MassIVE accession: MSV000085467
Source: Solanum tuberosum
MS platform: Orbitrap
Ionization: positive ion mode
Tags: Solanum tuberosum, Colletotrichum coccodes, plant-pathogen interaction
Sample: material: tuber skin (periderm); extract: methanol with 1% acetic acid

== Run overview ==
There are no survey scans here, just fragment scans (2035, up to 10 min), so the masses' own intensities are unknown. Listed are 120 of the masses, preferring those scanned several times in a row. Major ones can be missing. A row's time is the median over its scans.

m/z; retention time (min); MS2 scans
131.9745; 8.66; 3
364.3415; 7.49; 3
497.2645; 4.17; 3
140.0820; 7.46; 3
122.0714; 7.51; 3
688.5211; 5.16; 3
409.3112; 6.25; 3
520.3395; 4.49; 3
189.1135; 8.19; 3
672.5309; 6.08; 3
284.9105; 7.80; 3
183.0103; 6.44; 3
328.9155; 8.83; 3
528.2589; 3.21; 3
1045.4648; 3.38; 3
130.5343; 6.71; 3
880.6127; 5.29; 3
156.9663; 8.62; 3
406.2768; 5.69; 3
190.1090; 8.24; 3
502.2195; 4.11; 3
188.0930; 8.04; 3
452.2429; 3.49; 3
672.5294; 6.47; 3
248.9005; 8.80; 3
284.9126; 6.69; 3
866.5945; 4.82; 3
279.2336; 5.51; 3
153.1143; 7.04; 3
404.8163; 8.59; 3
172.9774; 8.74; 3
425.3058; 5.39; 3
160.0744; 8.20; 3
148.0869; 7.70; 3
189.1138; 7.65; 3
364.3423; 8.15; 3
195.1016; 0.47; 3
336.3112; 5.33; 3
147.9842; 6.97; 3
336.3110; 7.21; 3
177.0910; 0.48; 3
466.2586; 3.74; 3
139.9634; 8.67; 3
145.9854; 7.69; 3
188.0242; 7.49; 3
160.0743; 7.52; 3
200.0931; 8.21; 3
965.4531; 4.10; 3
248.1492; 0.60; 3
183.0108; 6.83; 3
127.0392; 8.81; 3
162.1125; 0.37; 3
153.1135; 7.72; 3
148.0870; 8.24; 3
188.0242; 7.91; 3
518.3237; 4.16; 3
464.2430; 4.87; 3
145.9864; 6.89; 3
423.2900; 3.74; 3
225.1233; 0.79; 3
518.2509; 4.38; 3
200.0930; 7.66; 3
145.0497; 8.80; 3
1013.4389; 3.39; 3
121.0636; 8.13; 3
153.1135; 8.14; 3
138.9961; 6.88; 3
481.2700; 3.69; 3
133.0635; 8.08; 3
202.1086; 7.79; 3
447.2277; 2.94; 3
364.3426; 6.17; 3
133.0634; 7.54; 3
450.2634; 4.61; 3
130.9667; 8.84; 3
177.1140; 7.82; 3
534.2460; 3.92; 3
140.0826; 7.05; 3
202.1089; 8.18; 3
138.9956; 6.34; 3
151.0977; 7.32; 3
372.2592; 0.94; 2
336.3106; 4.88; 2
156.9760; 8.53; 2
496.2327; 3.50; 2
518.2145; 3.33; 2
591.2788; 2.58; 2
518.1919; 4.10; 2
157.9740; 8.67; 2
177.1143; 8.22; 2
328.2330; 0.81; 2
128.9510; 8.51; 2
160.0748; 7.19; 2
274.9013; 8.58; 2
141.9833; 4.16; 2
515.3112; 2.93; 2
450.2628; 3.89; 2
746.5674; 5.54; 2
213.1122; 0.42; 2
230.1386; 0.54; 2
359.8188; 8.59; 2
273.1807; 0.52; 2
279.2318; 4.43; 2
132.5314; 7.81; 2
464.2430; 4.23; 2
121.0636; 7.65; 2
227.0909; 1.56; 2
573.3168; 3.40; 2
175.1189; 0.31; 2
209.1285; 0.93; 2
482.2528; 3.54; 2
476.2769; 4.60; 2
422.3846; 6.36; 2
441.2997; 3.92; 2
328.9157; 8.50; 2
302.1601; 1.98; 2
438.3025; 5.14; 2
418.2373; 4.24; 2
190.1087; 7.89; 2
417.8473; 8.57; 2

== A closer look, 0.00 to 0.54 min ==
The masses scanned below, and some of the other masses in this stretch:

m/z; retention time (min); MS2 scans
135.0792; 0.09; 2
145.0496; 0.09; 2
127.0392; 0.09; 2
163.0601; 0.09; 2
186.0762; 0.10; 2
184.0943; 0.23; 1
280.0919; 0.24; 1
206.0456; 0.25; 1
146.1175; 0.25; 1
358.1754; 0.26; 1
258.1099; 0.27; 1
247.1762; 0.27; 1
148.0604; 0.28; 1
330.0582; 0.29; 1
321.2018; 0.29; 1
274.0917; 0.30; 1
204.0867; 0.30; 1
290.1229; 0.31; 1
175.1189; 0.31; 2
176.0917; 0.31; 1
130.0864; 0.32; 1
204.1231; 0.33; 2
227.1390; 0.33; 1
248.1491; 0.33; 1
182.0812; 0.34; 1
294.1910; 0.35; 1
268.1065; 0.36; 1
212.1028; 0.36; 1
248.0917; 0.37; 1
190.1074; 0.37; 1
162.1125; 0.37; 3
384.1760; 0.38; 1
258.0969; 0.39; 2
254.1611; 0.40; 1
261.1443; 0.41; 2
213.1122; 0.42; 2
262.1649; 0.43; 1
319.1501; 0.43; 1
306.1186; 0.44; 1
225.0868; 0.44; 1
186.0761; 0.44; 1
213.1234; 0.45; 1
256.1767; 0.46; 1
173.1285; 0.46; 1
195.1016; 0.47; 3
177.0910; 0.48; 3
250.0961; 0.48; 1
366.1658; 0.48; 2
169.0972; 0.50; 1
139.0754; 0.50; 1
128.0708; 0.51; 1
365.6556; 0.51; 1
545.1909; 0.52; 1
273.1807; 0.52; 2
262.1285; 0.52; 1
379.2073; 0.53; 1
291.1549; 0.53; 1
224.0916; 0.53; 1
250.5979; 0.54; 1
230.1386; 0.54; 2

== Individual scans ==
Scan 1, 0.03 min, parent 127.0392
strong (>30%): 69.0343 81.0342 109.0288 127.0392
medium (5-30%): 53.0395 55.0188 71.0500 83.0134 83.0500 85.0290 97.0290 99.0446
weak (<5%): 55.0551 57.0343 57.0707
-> Ion formula C6H7O3+; adduct and structure open. Confidence 1.00.
Annotated peaks:
- 53.0395: C4H5+ (C2H2O3 lost)
- 55.0188: C3H3O+ (C3H4O2 lost)
- 69.0343: C4H5O+ (C2H2O2 lost)
- 71.0500: C4H7O+ (C2O2 lost)
- 81.0342: C5H5O+ (CH2O2 lost)
- 83.0134: C4H3O2+ (C2H4O lost)
- 83.0500: C5H7O+ (CO2 lost)
- 85.0290: C4H5O2+ (C2H2O lost)
- 97.0290: C5H5O2+ (CH2O lost)
- 99.0446: C5H7O2+ (CO lost)
- 109.0288: C6H5O2+ (H2O lost)
- 127.0392: C6H7O3+ (precursor)

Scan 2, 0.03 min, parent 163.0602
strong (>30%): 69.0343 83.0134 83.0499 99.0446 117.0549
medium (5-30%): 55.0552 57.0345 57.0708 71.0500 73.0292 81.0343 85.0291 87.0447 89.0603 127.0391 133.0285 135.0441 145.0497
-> Ion formula C6H11O5+; adduct and structure open. Confidence 1.00.
Annotated peaks:
- 55.0552: C4H7+
- 57.0345: C3H5O+
- 57.0708: C4H9+
- 69.0343: C4H5O+ (C2H6O4 lost)
- 71.0500: C4H7O+ (C2H4O4 lost)
- 73.0292: C3H5O2+ (C3H6O3 lost)
- 81.0343: C5H5O+
- 83.0134: C4H3O2+
- 83.0499: C5H7O+ (CH4O4 lost)
- 85.0291: C4H5O2+ (C2H6O3 lost)
- 87.0447: C4H7O2+ (C2H4O3 lost)
- 89.0603: C4H9O2+ (C2H2O3 lost)
- 99.0446: C5H7O2+ (CH2O2 + H2O lost)
- 117.0549: C5H9O3+ (CH2O2 lost)
- 127.0391: C6H7O3+ (2 H2O lost)
- 145.0497: C6H9O4+ (H2O lost)

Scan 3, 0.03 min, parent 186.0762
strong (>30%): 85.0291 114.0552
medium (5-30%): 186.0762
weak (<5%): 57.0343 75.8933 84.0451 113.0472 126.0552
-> Ion formula C8H12NO4+; adduct and structure open. Confidence 0.99.
Annotated peaks:
- 84.0451: C4H6NO+
- 85.0291: C4H5O2+
- 114.0552: C5H8NO2+ (C3H4O2 lost)
- 126.0552: C6H8NO2+ (C2H4O2 lost)
- 186.0762: C8H12NO4+ (precursor)

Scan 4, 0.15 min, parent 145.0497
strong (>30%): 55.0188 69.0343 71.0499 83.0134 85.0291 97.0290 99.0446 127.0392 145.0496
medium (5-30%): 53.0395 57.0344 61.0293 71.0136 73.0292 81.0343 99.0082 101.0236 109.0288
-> Ion formula C6H9O4+; adduct and structure open. Confidence 1.00.
Annotated peaks:
- 53.0395: C4H5+ (C2H4O4 lost)
- 55.0188: C3H3O+ (C3H6O3 lost)
- 57.0344: C3H5O+ (C3H4O3 lost)
- 61.0293: C2H5O2+ (C4H4O2 lost)
- 69.0343: C4H5O+ (C2H4O3 lost)
- 71.0136: C3H3O2+ (C3H6O2 lost)
- 71.0499: C4H7O+ (C2H2O3 lost)
- 73.0292: C3H5O2+ (C3H4O2 lost)
- 81.0343: C5H5O+ (CH2O2 + H2O lost)
- 83.0134: C4H3O2+ (C2H6O2 lost)
- 85.0291: C4H5O2+ (C2H4O2 lost)
- 97.0290: C5H5O2+ (CH4O2 lost)
- 99.0082: C4H3O3+ (C2H6O lost)
- 99.0446: C5H7O2+ (CH2O2 lost)
- 101.0236: C4H5O3+ (C2H4O lost)
- 109.0288: C6H5O2+ (2 H2O lost)
- 127.0392: C6H7O3+ (H2O lost)
- 145.0496: C6H9O4+ (precursor)

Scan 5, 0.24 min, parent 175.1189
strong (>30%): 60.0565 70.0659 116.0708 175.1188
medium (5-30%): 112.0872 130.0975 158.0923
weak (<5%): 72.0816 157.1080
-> Putatively Arginine (C6H14N4O2, [M+H]+): N=C(N)NCCCC(N)C(=O)O Isomers are not excluded. Compound class: Organic acids and derivatives / Carboxylic acids and derivatives.
Annotated peaks:
- 70.0659: C4H8N+
- 72.0816: C4H10N+
- 112.0872: C5H10N3+ (CH5NO2 lost)
- 116.0708: C5H10NO2+ (CH5N3 lost)
- 130.0975: C5H12N3O+ (CH3NO lost)
- 157.1080: C6H13N4O+ (H2O lost)
- 158.0923: C6H12N3O2+ (NH3 lost)
- 175.1188: C6H15N4O2+ (precursor)

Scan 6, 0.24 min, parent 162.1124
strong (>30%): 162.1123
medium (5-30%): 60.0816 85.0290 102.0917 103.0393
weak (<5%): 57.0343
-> Ion formula C7H16NO3+; adduct and structure open. Confidence 1.00.
Annotated peaks:
- 60.0816: C3H10N+
- 85.0290: C4H5O2+
- 102.0917: C5H12NO+ (C2H4O2 lost)
- 103.0393: C4H7O3+ (C3H9N lost)
- 162.1123: C7H16NO3+ (precursor)

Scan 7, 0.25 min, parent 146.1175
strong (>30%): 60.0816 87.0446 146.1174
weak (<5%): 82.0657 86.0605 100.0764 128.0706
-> Ion formula C7H16NO2+; adduct and structure open. Confidence 1.00.
Candidates for C7H16NO2 [M]+, with the chance of each:
- Acetylcholine, CC(=O)OCC[N+](C)(C)C 0.40
- Deoxycarnitine, C[N+](C)(C)CCCC(=O)O 0.13
- not listed 0.47
Annotated peaks:
- 60.0816: C3H10N+ (C4H6O2 lost)
- 87.0446: C4H7O2+ (C3H9N lost)
- 146.1174: C7H16NO2+ (precursor)

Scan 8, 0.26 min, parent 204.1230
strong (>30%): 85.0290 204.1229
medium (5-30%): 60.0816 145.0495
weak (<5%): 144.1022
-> Ion formula C9H18NO4+; adduct and structure open. Confidence 1.00. Likely class: Carboxylic acids and derivatives.
Annotated peaks:
- 60.0816: C3H10N+
- 85.0290: C4H5O2+
- 145.0495: C6H9O4+ (C3H9N lost)
- 204.1229: C9H18NO4+ (precursor)

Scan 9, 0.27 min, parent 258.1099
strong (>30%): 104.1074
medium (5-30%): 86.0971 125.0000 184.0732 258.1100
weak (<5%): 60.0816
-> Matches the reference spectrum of Glycero-3-phosphocholine. Formula C8H21NO6P, ion [M]+, structure C[N+](C)(C)CCOP(=O)(O)OCC(O)CO.
Annotated peaks:
- 60.0816: C3H10N+
- 86.0971: C5H12N+
- 104.1074: C5H14NO+
- 125.0000: C2H6O4P+
- 184.0732: C5H15NO4P+ (C3H6O2 lost)
- 258.1100: C8H21NO6P+ (precursor)

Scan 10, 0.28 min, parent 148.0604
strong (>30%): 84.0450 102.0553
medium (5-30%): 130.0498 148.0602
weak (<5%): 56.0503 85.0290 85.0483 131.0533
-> Neutral formula C5H9NO4 ([M+H]+); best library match glutamic acid, SMILES NC(CCC(=O)O)C(=O)O. Compound class: Carboxylic acids and derivatives.
Annotated peaks:
- 56.0503: C3H6N+ (C2H4O4 lost)
- 84.0450: C4H6NO+ (CH2O2 + H2O lost)
- 85.0290: C4H5O2+ (CH5NO2 lost)
- 102.0553: C4H8NO2+ (CH2O2 lost)
- 130.0498: C5H8NO3+ (H2O lost)
- 148.0602: C5H10NO4+ (precursor)

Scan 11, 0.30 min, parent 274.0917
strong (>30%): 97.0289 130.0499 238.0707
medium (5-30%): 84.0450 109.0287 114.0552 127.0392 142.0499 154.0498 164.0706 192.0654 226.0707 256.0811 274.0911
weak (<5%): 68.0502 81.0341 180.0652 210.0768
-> Ion formula C11H16NO7+; adduct and structure open. Confidence 0.99.
Candidates for C11H17NO8 [M+H-H2O]+, with the chance of each:
- N-Fructosyl pyroglutamate, O=C(O)C1CCC(=O)N1CC1(O)OC(CO)C(O)C1O 0.12
- O=C(O)C1CCC(=O)N1CC1(O)OCC(O)C(O)C1O 0.07
- O=C(CN1C(=O)CCC1C(=O)O)C(O)C(O)C(O)CO 0.04
- not listed 0.77
Annotated peaks:
- 81.0341: C5H5O+
- 84.0450: C4H6NO+
- 97.0289: C5H5O2+
- 109.0287: C6H5O2+
- 114.0552: C5H8NO2+
- 127.0392: C6H7O3+
- 130.0499: C5H8NO3+
- 142.0499: C6H8NO3+
- 154.0498: C7H8NO3+
- 164.0706: C9H10NO2+
- 192.0654: C10H10NO3+
- 210.0768: C10H12NO4+ (CH2O2 + H2O lost)
- 226.0707: C10H12NO5+ (CH4O2 lost)
- 238.0707: C11H12NO5+ (2 H2O lost)
- 274.0911: C11H16NO7+ (precursor)

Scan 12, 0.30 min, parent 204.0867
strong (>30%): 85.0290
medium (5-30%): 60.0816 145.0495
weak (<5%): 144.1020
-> Ion formula C8H14NO5+; adduct and structure open. Confidence 0.92.
Annotated peaks:
- 60.0816: C3H10N+
- 85.0290: C4H5O2+
- 145.0495: C6H9O4+ (C2H5NO lost)

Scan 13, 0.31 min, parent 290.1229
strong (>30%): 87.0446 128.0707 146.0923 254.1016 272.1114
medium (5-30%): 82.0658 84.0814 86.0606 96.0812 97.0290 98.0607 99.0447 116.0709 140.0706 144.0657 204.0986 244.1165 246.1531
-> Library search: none. Formula: undetermined. Mass differences fit 2 H2O to 254.1016, C6H10O4 to 144.0657, C6H10O5 to 128.0707, C8H13NO5 to 87.0446. Low-mass fragments fit 146.0923 C5H12N3O2+, 144.0657 C6H10NO3+, 140.0706 C7H10NO2+, 128.0707 C6H10NO2+, 116.0709 C5H10NO2+, 99.0447 C5H7O2+, 98.0607 C5H8NO+, 97.0290 C5H5O2+, 96.0812 C6H10N+, 87.0446 C4H7O2+, 86.0606 C4H8NO+, 84.0814 C5H10N+, 82.0658 C5H8N+.

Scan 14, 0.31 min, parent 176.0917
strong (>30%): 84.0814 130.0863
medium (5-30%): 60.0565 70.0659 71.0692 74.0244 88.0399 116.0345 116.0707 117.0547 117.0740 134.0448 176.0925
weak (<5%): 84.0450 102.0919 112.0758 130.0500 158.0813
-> Ion C7H14NO4+, likely [M+H]+ of C7H13NO4; structure open. Confidence 0.99.
Annotated peaks:
- 70.0659: C4H8N+
- 74.0244: C2H4NO2+
- 84.0450: C4H6NO+ (C3H8O3 lost)
- 84.0814: C5H10N+ (C2H4O4 lost)
- 88.0399: C3H6NO2+ (C4H8O2 lost)
- 102.0919: C5H12NO+ (C2H2O3 lost)
- 116.0345: C4H6NO3+ (C3H8O lost)
- 116.0707: C5H10NO2+ (C2H4O2 lost)
- 117.0547: C5H9O3+ (C2H5NO lost)
- 130.0863: C6H12NO2+ (CH2O2 lost)
- 134.0448: C4H8NO4+ (C3H6 lost)
- 176.0925: C7H14NO4+ (precursor)

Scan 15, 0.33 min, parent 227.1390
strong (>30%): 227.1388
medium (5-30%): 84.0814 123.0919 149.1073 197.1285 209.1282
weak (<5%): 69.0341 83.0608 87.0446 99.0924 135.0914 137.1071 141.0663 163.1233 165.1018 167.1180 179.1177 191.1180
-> Ion formula C11H19N2O3+; adduct and structure open. Confidence 0.98.
Annotated peaks:
- 83.0608: C4H7N2+
- 84.0814: C5H10N+
- 87.0446: C4H7O2+
- 99.0924: C5H11N2+
- 123.0919: C7H11N2+
- 135.0914: C8H11N2+ (C3H8O3 lost)
- 137.1071: C8H13N2+ (C3H6O3 lost)
- 149.1073: C9H13N2+ (C2H6O3 lost)
- 163.1233: C10H15N2+ (CH2O2 + H2O lost)
- 167.1180: C9H15N2O+ (C2H4O2 lost)
- 179.1177: C10H15N2O+ (CH4O2 lost)
- 191.1180: C11H15N2O+ (2 H2O lost)
- 197.1285: C10H17N2O2+ (CH2O lost)
- 209.1282: C11H17N2O2+ (H2O lost)
- 227.1388: C11H19N2O3+ (precursor)

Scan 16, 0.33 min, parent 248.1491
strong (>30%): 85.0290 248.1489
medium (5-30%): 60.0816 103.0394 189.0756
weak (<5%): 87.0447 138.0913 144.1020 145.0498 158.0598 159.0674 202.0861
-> C11H21NO5, seen as [M+H]+: CAR 4:0;O.
Annotated peaks:
- 60.0816: C3H10N+
- 85.0290: C4H5O2+
- 103.0394: C4H7O3+
- 144.1020: C7H14NO2+
- 189.0756: C8H13O5+ (C3H9N lost)
- 248.1489: C11H22NO5+ (precursor)

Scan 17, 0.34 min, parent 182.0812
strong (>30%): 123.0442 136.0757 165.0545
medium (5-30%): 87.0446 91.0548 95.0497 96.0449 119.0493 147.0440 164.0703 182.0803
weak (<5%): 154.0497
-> Ion formula C9H12NO3+; adduct and structure open. Confidence 1.00. Likely class: Carboxylic acids and derivatives.
Annotated peaks:
- 87.0446: C4H7O2+ (C5H5NO lost)
- 91.0548: C7H7+ (C2H5NO3 lost)
- 95.0497: C6H7O+ (C3H5NO2 lost)
- 96.0449: C5H6NO+ (C4H6O2 lost)
- 119.0493: C8H7O+ (CH5NO2 lost)
- 123.0442: C7H7O2+ (C2H5NO lost)
- 136.0757: C8H10NO+ (CH2O2 lost)
- 147.0440: C9H7O2+ (H2O + NH3 lost)
- 164.0703: C9H10NO2+ (H2O lost)
- 165.0545: C9H9O3+ (NH3 lost)
- 182.0803: C9H12NO3+ (precursor)

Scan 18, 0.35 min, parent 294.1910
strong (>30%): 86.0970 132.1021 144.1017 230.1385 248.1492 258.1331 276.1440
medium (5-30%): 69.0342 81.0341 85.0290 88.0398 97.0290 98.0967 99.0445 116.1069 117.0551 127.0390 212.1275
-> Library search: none. Formula: undetermined. Mass differences fit C2H6O to 248.1492. Low-mass fragments fit 132.1021 C6H14NO2+, 117.0551 C5H9O3+, 98.0967 C6H12N+, 88.0398 C3H6NO2+, 86.0970 C5H12N+, 85.0290 C4H5O2+, 81.0341 C5H5O+, 69.0342 C4H5O+.

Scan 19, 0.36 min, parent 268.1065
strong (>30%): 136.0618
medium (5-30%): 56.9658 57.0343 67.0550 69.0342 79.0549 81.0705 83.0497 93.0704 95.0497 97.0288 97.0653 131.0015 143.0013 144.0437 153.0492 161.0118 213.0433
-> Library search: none. Formula: undetermined. Low-mass fragments fit 136.0618 C5H6N5+, 97.0653 C6H9O+, 97.0288 C5H5O2+, 95.0497 C6H7O+, 93.0704 C7H9+, 83.0497 C5H7O+, 81.0705 C6H9+, 79.0549 C6H7+, 69.0342 C4H5O+, 67.0550 C5H7+.

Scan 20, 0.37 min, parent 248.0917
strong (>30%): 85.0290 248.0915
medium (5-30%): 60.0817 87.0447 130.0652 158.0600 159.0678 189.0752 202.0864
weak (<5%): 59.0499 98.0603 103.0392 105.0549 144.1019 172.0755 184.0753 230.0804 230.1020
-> Ion C13H14NO4+, likely [M+H]+ of C13H13NO4; structure open. Confidence 0.98.
Annotated peaks:
- 85.0290: C4H5O2+
- 87.0447: C4H7O2+
- 103.0392: C4H7O3+
- 130.0652: C9H8N+
- 158.0600: C10H8NO+ (C3H6O3 lost)
- 159.0678: C10H9NO+•
- 172.0755: C11H10NO+ (C2H4O3 lost)
- 202.0864: C12H12NO2+ (CH2O2 lost)
- 248.0915: C13H14NO4+ (precursor)

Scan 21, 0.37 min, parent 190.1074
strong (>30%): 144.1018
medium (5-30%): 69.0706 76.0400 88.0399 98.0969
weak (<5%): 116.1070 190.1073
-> Ion formula C8H16NO4+; adduct and structure open. Confidence 1.00. Likely class: Carboxylic acids and derivatives.
Annotated peaks:
- 69.0706: C5H9+
- 76.0400: C2H6NO2+
- 88.0399: C3H6NO2+
- 98.0969: C6H12N+ (C2H4O4 lost)
- 144.1018: C7H14NO2+ (CH2O2 lost)
- 190.1073: C8H16NO4+ (precursor)

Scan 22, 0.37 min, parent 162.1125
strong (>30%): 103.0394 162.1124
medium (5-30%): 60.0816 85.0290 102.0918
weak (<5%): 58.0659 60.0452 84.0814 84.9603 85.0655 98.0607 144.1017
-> Ion formula C7H16NO3+; adduct and structure open. Confidence 1.00.
Annotated peaks:
- 60.0452: C2H6NO+
- 60.0816: C3H10N+
- 84.0814: C5H10N+ (C2H6O3 lost)
- 85.0290: C4H5O2+
- 85.0655: C5H9O+ (C2H7NO2 lost)
- 102.0918: C5H12NO+ (C2H4O2 lost)
- 103.0394: C4H7O3+ (C3H9N lost)
- 162.1124: C7H16NO3+ (precursor)

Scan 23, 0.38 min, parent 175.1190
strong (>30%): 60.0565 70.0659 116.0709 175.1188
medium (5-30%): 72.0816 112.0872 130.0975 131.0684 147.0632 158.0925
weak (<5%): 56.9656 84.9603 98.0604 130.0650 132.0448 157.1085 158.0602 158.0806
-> Level 2: Arginine | C6H14N4O2 | [M+H]+ | N=C(N)NCCCC(N)C(=O)O. (Carboxylic acids and derivatives).
Annotated peaks:
- 70.0659: C4H8N+
- 72.0816: C4H10N+
- 98.0604: C5H8NO+ (CH7N3O lost)
- 112.0872: C5H10N3+ (CH5NO2 lost)
- 116.0709: C5H10NO2+ (CH5N3 lost)
- 130.0975: C5H12N3O+ (CH3NO lost)
- 157.1085: C6H13N4O+ (H2O lost)
- 158.0925: C6H12N3O2+ (NH3 lost)
- 175.1188: C6H15N4O2+ (precursor)

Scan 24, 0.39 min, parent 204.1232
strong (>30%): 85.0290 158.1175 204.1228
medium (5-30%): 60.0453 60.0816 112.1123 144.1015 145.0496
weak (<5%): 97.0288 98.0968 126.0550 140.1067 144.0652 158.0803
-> Ion formula C9H18NO4+; adduct and structure open. Confidence 1.00.
Annotated peaks:
- 60.0453: C2H6NO+
- 60.0816: C3H10N+
- 85.0290: C4H5O2+
- 98.0968: C6H12N+
- 112.1123: C7H14N+ (C2H4O4 lost)
- 144.0652: C6H10NO3+ (C3H8O lost)
- 144.1015: C7H14NO2+ (C2H4O2 lost)
- 145.0496: C6H9O4+ (C3H9N lost)
- 158.1175: C8H16NO2+ (CH2O2 lost)
- 204.1228: C9H18NO4+ (precursor)

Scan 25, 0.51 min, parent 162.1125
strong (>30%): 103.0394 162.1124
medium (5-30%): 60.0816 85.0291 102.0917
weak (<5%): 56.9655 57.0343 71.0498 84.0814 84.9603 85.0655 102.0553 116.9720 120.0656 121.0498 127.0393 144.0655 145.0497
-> Ion formula C7H16NO3+; adduct and structure open. Confidence 1.00. Likely class: Organonitrogen compounds.
Annotated peaks:
- 60.0816: C3H10N+
- 71.0498: C4H7O+ (C3H9NO2 lost)
- 84.0814: C5H10N+ (C2H6O3 lost)
- 85.0291: C4H5O2+
- 102.0553: C4H8NO2+ (C3H8O lost)
- 102.0917: C5H12NO+ (C2H4O2 lost)
- 103.0394: C4H7O3+ (C3H9N lost)
- 120.0656: C4H10NO3+ (C3H6 lost)
- 162.1124: C7H16NO3+ (precursor)

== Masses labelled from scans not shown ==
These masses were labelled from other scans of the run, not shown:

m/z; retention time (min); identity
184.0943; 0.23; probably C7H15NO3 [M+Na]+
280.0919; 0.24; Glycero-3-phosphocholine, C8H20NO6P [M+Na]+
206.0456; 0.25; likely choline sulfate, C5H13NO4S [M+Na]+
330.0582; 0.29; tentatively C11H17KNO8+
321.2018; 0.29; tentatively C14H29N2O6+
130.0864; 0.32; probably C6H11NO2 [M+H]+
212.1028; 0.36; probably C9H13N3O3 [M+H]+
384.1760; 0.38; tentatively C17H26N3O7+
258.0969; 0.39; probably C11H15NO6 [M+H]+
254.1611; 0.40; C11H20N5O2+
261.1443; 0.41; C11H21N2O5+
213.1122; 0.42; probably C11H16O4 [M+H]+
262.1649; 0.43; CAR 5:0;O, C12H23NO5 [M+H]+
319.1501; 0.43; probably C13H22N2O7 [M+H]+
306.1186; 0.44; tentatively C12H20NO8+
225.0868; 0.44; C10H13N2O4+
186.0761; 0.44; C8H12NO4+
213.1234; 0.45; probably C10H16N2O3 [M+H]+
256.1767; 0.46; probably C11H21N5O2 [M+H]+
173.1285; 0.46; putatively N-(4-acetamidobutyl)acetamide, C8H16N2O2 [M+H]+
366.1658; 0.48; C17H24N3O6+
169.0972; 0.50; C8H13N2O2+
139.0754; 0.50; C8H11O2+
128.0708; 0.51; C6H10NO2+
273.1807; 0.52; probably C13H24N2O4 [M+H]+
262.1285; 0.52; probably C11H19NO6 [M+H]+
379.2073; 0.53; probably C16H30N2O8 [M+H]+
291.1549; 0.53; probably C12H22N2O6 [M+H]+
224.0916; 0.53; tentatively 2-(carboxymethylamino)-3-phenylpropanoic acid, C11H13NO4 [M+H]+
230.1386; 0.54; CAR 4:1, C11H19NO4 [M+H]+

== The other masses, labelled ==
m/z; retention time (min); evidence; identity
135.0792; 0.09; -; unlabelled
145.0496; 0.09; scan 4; C6H9O4+
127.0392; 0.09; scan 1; C6H7O3+
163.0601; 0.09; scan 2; C6H11O5+
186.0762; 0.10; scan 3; C8H12NO4+
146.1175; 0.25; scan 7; C7H16NO2+
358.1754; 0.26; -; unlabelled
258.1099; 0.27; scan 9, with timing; putatively Glycero-3-phosphocholine, C8H21NO6P [M]+, though it may just be [M+H]+ of the molecule that gives 280.0919 (Glycero-3-phosphocholine)
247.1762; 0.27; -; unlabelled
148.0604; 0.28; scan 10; putatively glutamic acid, C5H9NO4 [M+H]+
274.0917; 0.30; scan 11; C11H16NO7+
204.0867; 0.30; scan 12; C8H14NO5+
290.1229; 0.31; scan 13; unlabelled
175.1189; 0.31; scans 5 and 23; putatively Arginine, C6H14N4O2 [M+H]+
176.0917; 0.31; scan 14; probably C7H13NO4 [M+H]+
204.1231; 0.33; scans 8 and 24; C9H18NO4+
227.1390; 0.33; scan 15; C11H19N2O3+
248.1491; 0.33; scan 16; putatively CAR 4:0;O, C11H21NO5 [M+H]+
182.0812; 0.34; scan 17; C9H12NO3+
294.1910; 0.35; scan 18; unlabelled
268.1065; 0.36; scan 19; unlabelled
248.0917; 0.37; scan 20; probably C13H13NO4 [M+H]+
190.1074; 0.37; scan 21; C8H16NO4+
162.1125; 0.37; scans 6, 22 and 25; C7H16NO3+
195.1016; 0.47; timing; probably [M+H-H2O]+ of the molecule that gives 213.1122 (C11H16O4)
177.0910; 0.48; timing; probably [M+H-2H2O]+ of the molecule that gives 213.1122 (C11H16O4)
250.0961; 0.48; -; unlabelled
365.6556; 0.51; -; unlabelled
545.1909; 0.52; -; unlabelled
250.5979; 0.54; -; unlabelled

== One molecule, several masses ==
- At 0.42 min, 3 masses probably come from one molecule, C11H16O4: 213.1122 [M+H]+, 195.1016 [M+H-H2O]+ and 177.0910 [M+H-2H2O]+.